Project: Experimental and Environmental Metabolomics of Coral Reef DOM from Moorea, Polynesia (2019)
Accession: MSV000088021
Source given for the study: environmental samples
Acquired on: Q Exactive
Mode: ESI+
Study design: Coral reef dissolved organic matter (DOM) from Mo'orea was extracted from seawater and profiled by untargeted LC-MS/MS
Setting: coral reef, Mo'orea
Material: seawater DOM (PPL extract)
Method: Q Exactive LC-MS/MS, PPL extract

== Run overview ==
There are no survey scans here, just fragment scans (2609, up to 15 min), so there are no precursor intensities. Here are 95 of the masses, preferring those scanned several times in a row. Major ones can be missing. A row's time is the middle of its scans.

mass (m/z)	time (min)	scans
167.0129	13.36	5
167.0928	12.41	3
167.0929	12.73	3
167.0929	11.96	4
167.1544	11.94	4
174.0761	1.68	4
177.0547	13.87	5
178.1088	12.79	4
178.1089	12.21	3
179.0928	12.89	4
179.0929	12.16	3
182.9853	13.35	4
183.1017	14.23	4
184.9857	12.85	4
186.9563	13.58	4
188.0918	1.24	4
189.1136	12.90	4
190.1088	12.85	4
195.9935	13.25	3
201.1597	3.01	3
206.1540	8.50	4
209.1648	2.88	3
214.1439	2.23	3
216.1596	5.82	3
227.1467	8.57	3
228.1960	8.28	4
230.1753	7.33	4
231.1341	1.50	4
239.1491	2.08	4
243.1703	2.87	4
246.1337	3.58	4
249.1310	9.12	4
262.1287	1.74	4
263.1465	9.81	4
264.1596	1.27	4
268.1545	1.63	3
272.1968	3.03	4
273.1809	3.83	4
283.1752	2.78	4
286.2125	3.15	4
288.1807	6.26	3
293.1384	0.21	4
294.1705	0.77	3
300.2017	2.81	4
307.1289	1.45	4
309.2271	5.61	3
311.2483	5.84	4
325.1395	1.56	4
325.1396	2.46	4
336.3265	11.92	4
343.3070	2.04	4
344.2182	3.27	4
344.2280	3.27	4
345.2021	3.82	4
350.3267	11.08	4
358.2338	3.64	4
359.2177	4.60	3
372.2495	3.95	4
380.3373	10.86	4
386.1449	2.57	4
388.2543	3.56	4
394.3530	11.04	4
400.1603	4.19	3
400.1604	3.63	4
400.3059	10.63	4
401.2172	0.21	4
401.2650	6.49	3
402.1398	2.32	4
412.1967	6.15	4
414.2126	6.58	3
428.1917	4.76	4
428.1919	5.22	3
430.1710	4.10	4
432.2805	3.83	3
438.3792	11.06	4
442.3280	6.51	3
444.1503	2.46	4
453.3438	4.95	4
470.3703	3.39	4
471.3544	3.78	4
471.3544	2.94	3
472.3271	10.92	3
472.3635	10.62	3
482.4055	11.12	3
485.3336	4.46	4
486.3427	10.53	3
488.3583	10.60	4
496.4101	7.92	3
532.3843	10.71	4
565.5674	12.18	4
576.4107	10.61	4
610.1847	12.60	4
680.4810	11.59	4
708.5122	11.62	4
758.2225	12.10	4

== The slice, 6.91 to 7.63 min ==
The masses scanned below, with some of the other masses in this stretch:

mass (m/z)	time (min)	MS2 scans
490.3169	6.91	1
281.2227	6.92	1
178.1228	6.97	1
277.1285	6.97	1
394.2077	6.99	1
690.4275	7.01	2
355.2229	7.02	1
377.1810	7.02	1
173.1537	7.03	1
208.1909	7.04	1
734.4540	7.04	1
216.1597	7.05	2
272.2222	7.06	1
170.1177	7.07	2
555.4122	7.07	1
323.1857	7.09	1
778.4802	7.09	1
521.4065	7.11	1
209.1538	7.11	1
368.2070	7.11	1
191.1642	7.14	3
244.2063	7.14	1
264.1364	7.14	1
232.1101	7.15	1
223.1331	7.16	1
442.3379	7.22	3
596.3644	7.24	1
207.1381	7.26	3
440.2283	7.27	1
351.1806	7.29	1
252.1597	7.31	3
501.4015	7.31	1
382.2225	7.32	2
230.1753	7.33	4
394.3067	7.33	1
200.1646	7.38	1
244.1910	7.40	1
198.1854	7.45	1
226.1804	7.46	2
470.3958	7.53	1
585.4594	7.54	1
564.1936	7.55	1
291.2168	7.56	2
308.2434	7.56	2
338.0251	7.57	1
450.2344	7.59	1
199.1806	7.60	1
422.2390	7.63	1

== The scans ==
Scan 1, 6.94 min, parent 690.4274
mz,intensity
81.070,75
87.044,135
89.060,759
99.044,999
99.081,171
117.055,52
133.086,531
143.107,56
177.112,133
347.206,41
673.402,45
Likely formula C31H60O15 ([M+NH4]+, ion C31H64NO15+). Estimated probability 0.99. Likely class: Organooxygen compounds.
Annotated peaks: 673.402 C31H61O15+; 347.206 C17H31O7+; 177.112 C8H17O4+; 143.107 C8H15O2+; 133.086 C6H13O3+; 117.055 C5H9O3+; 99.081 C6H11O+; 99.044 C5H7O2+; 89.060 C4H9O2+; 87.044 C4H7O2+; 81.070 C6H9+
Possible structures for C31H60O15 [M+NH4]+ (probability): 19% C#CCOCCOCCOCCOCCOCCOCCOCCOCCOCCOCCOCCOCCOCCOCCO; 6% C=CC(=O)OCCOCCOCCOCCOCCOCCOCCOCCOCCOCCOCCOCCOCCOCC; 75% none of these

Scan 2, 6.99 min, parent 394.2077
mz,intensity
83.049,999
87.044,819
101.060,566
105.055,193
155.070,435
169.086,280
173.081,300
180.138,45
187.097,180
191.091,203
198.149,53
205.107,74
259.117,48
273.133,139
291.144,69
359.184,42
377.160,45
Likely formula C17H28O9 ([M+NH4]+, ion C17H32NO9+). Estimated probability 1.00.
Annotated peaks: 291.144 C13H23O7+; 273.133 C13H21O6+; 259.117 C12H19O6+; 205.107 C9H17O5+; 198.149 C11H20NO2+; 191.091 C8H15O5+; 187.097 C9H15O4+; 180.138 C11H18NO+; 173.081 C8H13O4+; 169.086 C9H13O3+; 155.070 C8H11O3+; 105.055 C4H9O3+; 101.060 C5H9O2+; 87.044 C4H7O2+; 83.049 C5H7O+
Possible structures for C17H28O9 [M+NH4]+ (probability): 9% CCC(O)CC(=O)OC(C)CC(=O)OC(C)CC(=O)OC(C)CC(=O)O (in silico); 3% COC(=O)CC(C)OC(=O)CC(C)OC(=O)CC(C)OC(=O)CC(C)O (in silico); 88% none of these

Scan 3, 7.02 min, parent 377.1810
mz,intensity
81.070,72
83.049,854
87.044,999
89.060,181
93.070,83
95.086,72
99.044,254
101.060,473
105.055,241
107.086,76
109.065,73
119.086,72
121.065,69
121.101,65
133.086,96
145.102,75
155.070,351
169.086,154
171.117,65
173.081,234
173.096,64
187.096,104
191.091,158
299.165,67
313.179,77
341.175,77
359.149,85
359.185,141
Comes out with scan 2, and together they fit one molecule, C17H28O9, as [M+NH4]+ there and [M+H]+ here. The ion is then C17H29O9+.
Annotated peaks: 191.091 C8H15O5+; 187.096 C9H15O4+; 173.096 C12H13O+; 173.081 C8H13O4+; 171.117 C13H15+; 169.086 C9H13O3+; 155.070 C8H11O3+; 145.102 C11H13+; 133.086 C6H13O3+; 121.101 C9H13+; 121.065 C8H9O+; 119.086 C9H11+; 109.065 C7H9O+; 107.086 C8H11+; 105.055 C4H9O3+; 101.060 C5H9O2+; 99.044 C5H7O2+; 95.086 C7H11+; 93.070 C7H9+; 89.060 C4H9O2+; 87.044 C4H7O2+; 83.049 C5H7O+; 81.070 C6H9+

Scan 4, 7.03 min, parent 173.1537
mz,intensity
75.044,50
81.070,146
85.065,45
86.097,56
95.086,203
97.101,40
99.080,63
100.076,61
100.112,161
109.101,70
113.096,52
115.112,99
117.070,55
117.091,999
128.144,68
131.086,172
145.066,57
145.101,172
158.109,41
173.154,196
Likely formula C10H20O2 ([M+H]+, ion C10H21O2+). Estimated probability 0.95.
Annotated peaks: 173.154 precursor; 117.091 C6H13O2+; 115.112 C7H15O+; 113.096 C7H13O+; 109.101 C8H13+; 99.080 C6H11O+; 97.101 C7H13+; 95.086 C7H11+; 85.065 C5H9O+; 81.070 C6H9+; 75.044 C3H7O2+

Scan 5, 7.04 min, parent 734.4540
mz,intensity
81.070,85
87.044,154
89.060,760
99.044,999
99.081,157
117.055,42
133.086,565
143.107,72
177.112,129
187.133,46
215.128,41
Likely formula C33H64O16 ([M+NH4]+, ion C33H68NO16+). Estimated probability 0.97.
Annotated peaks: 215.128 C11H19O4+; 187.133 C10H19O3+; 177.112 C8H17O4+; 143.107 C8H15O2+; 133.086 C6H13O3+; 117.055 C5H9O3+; 99.081 C6H11O+; 99.044 C5H7O2+; 89.060 C4H9O2+; 87.044 C4H7O2+; 81.070 C6H9+

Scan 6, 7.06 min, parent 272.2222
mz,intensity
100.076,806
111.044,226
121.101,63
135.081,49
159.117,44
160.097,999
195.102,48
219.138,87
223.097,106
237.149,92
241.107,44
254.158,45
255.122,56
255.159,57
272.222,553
Likely formula C15H29NO3 ([M+H]+, ion C15H30NO3+). Estimated probability 0.90.
Annotated peaks: 272.222 precursor; 160.097 C7H14NO3+; 159.117 C12H15+; 135.081 C9H11O+; 121.101 C9H13+; 111.044 C6H7O2+; 100.076 C5H10NO+

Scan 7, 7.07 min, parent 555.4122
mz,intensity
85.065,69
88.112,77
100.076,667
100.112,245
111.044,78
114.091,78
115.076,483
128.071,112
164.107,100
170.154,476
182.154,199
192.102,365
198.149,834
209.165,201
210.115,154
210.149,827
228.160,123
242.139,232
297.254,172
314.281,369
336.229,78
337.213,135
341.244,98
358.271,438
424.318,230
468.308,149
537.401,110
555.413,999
Likely formula C29H54N4O6 ([M+H]+, ion C29H55N4O6+). Estimated probability 0.94.
Annotated peaks: 555.413 precursor; 537.401 C29H53N4O5+; 468.308 C24H42N3O6+; 424.318 C23H42N3O4+; 358.271 C18H36N3O4+; 341.244 C18H33N2O4+; 337.213 C18H29N2O4+; 336.229 C18H30N3O3+; 314.281 C17H36N3O2+; 297.254 C17H33N2O2+; 242.139 C12H20NO4+; 228.160 C12H22NO3+; 210.149 C12H20NO2+; 210.115 C14H14N2+•; 209.165 C12H21N2O+; 198.149 C11H20NO2+; 192.102 C11H14NO2+; 182.154 C11H20NO+; 170.154 C10H20NO+; 164.107 C10H14NO+; 128.071 C6H10NO2+; 115.076 C6H11O2+; 114.091 C6H12NO+; 111.044 C6H7O2+; 100.112 C6H14N+; 100.076 C5H10NO+; 88.112 C5H14N+; 85.065 C5H9O+

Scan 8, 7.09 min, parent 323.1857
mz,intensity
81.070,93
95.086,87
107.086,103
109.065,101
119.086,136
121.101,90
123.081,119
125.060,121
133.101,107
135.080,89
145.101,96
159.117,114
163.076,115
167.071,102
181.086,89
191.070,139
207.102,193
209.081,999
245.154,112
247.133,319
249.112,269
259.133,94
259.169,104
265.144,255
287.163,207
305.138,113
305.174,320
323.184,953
The ion is C18H27O5+. Estimated probability 1.00.
Annotated peaks: 323.184 precursor; 305.174 C18H25O4+; 287.163 C18H23O3+; 265.144 C15H21O4+; 259.169 C17H23O2+; 259.133 C16H19O3+; 249.112 C14H17O4+; 247.133 C15H19O3+; 245.154 C16H21O2+; 209.081 C11H13O4+; 207.102 C12H15O3+; 191.070 C11H11O3+; 181.086 C10H13O3+; 167.071 C9H11O3+; 163.076 C10H11O2+; 159.117 C12H15+; 145.101 C11H13+; 135.080 C9H11O+; 133.101 C10H13+; 125.060 C7H9O2+; 123.081 C8H11O+; 121.101 C9H13+; 119.086 C9H11+; 109.065 C7H9O+; 107.086 C8H11+; 95.086 C7H11+; 81.070 C6H9+

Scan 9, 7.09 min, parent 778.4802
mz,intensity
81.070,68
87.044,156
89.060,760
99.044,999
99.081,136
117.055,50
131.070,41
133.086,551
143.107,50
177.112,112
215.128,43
Likely formula C35H68O17 ([M+NH4]+, ion C35H72NO17+). Estimated probability 0.98.
Annotated peaks: 215.128 C11H19O4+; 177.112 C8H17O4+; 143.107 C8H15O2+; 133.086 C6H13O3+; 131.070 C6H11O3+; 117.055 C5H9O3+; 99.081 C6H11O+; 99.044 C5H7O2+; 89.060 C4H9O2+; 87.044 C4H7O2+; 81.070 C6H9+
Possible structures for C35H68O17 [M+NH4]+ (probability): 16% C#CCOCCOCCOCCOCCOCCOCCOCCOCCOCCOCCOCCOCCOCCOCCOCCOCCO; 84% none of these

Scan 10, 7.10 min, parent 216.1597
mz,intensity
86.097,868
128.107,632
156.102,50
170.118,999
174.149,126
[M+H]+ of C11H21NO3: Ethyl 3-(N-butylacetamido)propionate, CCCCN(CCC(=O)OCC)C(C)=O. Estimated probability 0.96. Likely class: Carboxylic acids and derivatives.
Annotated peaks: 174.149 C9H20NO2+; 170.118 C9H16NO2+; 156.102 C8H14NO2+; 128.107 C7H14NO+ from *CN(CCCC)C(C)=O; 86.097 C5H12N+
Possible structures for C11H21NO3 [M+H]+ (probability): 96% Ethyl 3-(N-butylacetamido)propionate, CCCCN(CCC(=O)OCC)C(C)=O; 4% none of these

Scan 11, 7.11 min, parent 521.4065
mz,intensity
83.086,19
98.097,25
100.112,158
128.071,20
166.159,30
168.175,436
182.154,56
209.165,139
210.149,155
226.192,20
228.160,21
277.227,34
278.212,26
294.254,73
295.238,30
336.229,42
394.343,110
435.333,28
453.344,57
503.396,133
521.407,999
Likely formula C29H52N4O4 ([M+H]+, ion C29H53N4O4+). Estimated probability 0.87.
Annotated peaks: 521.407 precursor; 503.396 C29H51N4O3+; 453.344 C24H45N4O4+; 435.333 C24H43N4O3+; 394.343 C23H44N3O2+; 336.229 C18H30N3O3+; 295.238 C17H31N2O2+; 294.254 C17H32N3O+; 278.212 C17H28NO2+; 277.227 C17H29N2O+; 228.160 C12H22NO3+; 226.192 C12H24N3O+; 210.149 C12H20NO2+; 209.165 C12H21N2O+; 182.154 C11H20NO+; 168.175 C11H22N+; 166.159 C11H20N+; 128.071 C6H10NO2+; 100.112 C6H14N+; 98.097 C6H12N+; 83.086 C6H11+

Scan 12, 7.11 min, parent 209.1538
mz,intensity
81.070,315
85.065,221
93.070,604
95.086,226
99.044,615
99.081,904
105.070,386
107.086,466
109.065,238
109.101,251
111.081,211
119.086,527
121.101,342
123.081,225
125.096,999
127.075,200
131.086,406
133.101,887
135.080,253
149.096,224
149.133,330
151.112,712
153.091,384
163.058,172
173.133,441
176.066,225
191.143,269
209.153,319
The ion is C13H21O2+. Estimated probability 1.00.
Annotated peaks: 209.153 precursor; 191.143 C13H19O+; 173.133 C13H17+; 153.091 C9H13O2+; 151.112 C10H15O+; 149.133 C11H17+; 149.096 C10H13O+; 135.080 C9H11O+; 133.101 C10H13+; 131.086 C10H11+; 127.075 C7H11O2+; 125.096 C8H13O+; 123.081 C8H11O+; 121.101 C9H13+; 119.086 C9H11+; 111.081 C7H11O+; 109.101 C8H13+; 109.065 C7H9O+; 107.086 C8H11+; 105.070 C8H9+; 99.081 C6H11O+; 99.044 C5H7O2+; 95.086 C7H11+; 93.070 C7H9+; 85.065 C5H9O+; 81.070 C6H9+

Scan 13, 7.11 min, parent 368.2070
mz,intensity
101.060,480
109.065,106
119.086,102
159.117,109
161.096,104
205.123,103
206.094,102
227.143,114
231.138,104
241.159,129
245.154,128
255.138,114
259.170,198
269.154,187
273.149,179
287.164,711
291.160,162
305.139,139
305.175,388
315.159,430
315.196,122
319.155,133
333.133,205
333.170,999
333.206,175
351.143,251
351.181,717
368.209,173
Likely formula C19H26O6 ([M+NH4]+, ion C19H30NO6+). Estimated probability 0.98.
Annotated peaks: 368.209 precursor; 351.181 C19H27O6+; 333.170 C19H25O5+; 319.155 C18H23O5+; 315.159 C19H23O4+; 305.175 C18H25O4+; 305.139 C17H21O5+; 291.160 C17H23O4+; 287.164 C18H23O3+; 273.149 C17H21O3+; 269.154 C18H21O2+; 259.170 C17H23O2+; 255.138 C17H19O2+; 245.154 C16H21O2+; 241.159 C17H21O+; 231.138 C15H19O2+; 227.143 C16H19O+; 206.094 C12H14O3+•; 205.123 C13H17O2+; 161.096 C11H13O+; 159.117 C12H15+; 119.086 C9H11+; 109.065 C7H9O+; 101.060 C5H9O2+

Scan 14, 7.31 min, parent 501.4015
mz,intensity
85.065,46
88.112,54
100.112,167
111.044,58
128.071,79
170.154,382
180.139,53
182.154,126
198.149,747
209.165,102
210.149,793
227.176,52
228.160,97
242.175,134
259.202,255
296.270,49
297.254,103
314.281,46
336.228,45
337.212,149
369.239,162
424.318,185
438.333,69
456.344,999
Best ion formula, uncertain: C26H53N4O5+. Estimated probability 0.52.
Annotated peaks: 456.344 C24H46N3O5+; 438.333 C24H44N3O4+; 424.318 C23H42N3O4+; 297.254 C17H33N2O2+; 296.270 C17H34N3O+; 259.202 C13H27N2O3+; 242.175 C13H24NO3+; 228.160 C12H22NO3+; 227.176 C12H23N2O2+; 210.149 C12H20NO2+; 209.165 C12H21N2O+; 198.149 C11H20NO2+; 182.154 C11H20NO+; 180.139 C11H18NO+; 170.154 C10H20NO+; 128.071 C6H10NO2+; 111.044 C6H7O2+; 100.112 C6H14N+; 88.112 C5H14N+; 85.065 C5H9O+

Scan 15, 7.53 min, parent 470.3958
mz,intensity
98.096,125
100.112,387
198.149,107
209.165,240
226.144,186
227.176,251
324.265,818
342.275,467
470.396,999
Low-mass fragments fit 100.112 C6H14N+, 98.096 C6H12N+. Ranked ion formulas (unconfirmed): C26H52N3O4+ 0.27.

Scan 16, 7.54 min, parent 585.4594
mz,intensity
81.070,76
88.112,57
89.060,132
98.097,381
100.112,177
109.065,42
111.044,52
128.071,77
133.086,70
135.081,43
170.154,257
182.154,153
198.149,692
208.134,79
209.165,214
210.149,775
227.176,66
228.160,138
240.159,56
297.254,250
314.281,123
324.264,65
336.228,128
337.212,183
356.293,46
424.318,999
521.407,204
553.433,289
Neutral losses: CH4O to 553.433. Low-mass fragments fit 170.154 C10H20NO+, 133.086 C6H13O3+, 128.071 C6H10NO2+, 111.044 C6H7O2+, 100.112 C6H14N+, 98.097 C6H12N+, 89.060 C4H9O2+, 88.112 C5H14N+, 81.070 C6H9+. Ranked ion formulas (unconfirmed): C31H61N4O6+ 0.25.

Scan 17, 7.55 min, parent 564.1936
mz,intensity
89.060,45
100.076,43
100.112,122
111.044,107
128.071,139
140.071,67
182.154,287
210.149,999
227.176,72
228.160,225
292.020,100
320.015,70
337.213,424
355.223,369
Low-mass fragments fit 140.071 C7H10NO2+, 128.071 C6H10NO2+, 111.044 C6H7O2+, 100.112 C6H14N+.

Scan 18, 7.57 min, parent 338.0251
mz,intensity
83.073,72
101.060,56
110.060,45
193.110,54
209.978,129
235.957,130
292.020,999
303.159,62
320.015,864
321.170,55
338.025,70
Neutral losses: H2O to 320.015, CH2O2 to 292.020. Ranked ion formulas (unconfirmed): C15H13ClNO4S+ 0.56. If right, neutral C15H12ClNO4S, [M+H]+. Assuming C15H13ClNO4S+: assigned product ions: 320.015 C15H11ClNO3S+, 292.020 C14H11ClNO2S+, 209.978 C9H5ClNOS+, 110.060 C6H8NO+, 101.060 C5H9O2+.

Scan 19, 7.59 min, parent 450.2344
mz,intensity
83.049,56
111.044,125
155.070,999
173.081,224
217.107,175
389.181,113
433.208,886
Likely 1,4,7,14,17,20-hexaoxacyclohexacosane-8,13,21,26-tetrone, O=C1CCCCC(=O)OCCOCCOC(=O)CCCCC(=O)OCCOCCO1 (C20H32O10, [M+NH4]+). Estimated probability 0.72.
Annotated peaks: 433.208 C20H33O10+; 389.181 C18H29O9+; 217.107 C10H17O5+; 173.081 C8H13O4+; 155.070 C8H11O3+; 111.044 C6H7O2+; 83.049 C5H7O+
Possible structures for C20H32O10 [M+NH4]+ (probability): 72% 1,4,7,14,17,20-hexaoxacyclohexacosane-8,13,21,26-tetrone, O=C1CCCCC(=O)OCCOCCOC(=O)CCCCC(=O)OCCOCCO1; 28% none of these

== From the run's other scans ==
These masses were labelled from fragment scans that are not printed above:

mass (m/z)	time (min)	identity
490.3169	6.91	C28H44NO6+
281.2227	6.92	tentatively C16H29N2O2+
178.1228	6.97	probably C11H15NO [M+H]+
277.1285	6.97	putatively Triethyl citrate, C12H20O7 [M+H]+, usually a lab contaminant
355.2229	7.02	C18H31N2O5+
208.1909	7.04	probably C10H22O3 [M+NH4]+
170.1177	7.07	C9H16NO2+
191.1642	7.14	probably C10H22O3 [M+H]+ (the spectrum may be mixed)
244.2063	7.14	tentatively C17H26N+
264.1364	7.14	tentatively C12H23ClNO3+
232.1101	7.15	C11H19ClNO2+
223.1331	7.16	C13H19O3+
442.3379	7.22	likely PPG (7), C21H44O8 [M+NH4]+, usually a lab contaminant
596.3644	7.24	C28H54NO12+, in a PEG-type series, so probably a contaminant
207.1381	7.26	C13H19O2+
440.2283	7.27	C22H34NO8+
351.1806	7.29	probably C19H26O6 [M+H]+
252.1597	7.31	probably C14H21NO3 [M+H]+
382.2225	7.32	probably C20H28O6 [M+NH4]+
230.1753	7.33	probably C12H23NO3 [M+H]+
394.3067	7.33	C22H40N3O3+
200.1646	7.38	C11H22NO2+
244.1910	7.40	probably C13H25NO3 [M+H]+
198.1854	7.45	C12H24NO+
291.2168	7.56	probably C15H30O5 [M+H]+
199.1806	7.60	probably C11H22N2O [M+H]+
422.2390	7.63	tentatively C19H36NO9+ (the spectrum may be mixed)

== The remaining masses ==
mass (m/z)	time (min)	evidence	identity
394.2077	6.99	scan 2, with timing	probably [M+NH4]+ of the molecule that gives 377.1810 (C17H28O9)
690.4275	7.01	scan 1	probably C31H60O15 [M+NH4]+, in a PEG-type series, so probably a contaminant
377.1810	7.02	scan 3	probably C17H28O9 [M+H]+
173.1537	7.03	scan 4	probably C10H20O2 [M+H]+
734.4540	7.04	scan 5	probably C33H64O16 [M+NH4]+, in a PEG-type series, so probably a contaminant
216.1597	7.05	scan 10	Ethyl 3-(N-butylacetamido)propionate, C11H21NO3 [M+H]+
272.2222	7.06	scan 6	probably C15H29NO3 [M+H]+
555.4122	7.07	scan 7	probably C29H54N4O6 [M+H]+
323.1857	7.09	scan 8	C18H27O5+
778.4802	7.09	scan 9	probably C35H68O17 [M+NH4]+, in a PEG-type series, so probably a contaminant
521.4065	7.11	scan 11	probably C29H52N4O4 [M+H]+
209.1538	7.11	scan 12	C13H21O2+
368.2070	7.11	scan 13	probably C19H26O6 [M+NH4]+
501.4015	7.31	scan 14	tentatively C26H53N4O5+
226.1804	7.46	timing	probably [M+H-H2O]+ of the molecule that gives 244.1910 (C13H25NO3)
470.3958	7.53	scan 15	not assigned
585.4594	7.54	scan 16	not assigned
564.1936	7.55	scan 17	not assigned
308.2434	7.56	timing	probably [M+NH4]+ of the molecule that gives 291.2168 (C15H30O5)
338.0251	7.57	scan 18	not assigned
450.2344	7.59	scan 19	likely 1,4,7,14,17,20-hexaoxacyclohexacosane-8,13,21,26-tetrone, C20H32O10 [M+NH4]+, usually a lab contaminant

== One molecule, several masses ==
- At 7.02 min, 2 masses probably come from one molecule, C17H28O9: 377.1810 [M+H]+ and 394.2077 [M+NH4]+.
- At 7.40 min, 2 masses probably come from one molecule, C13H25NO3: 244.1910 [M+H]+ and 226.1804 [M+H-H2O]+.
- At 7.56 min, 2 masses probably come from one molecule, C15H30O5: 291.2168 [M+H]+ and 308.2434 [M+NH4]+.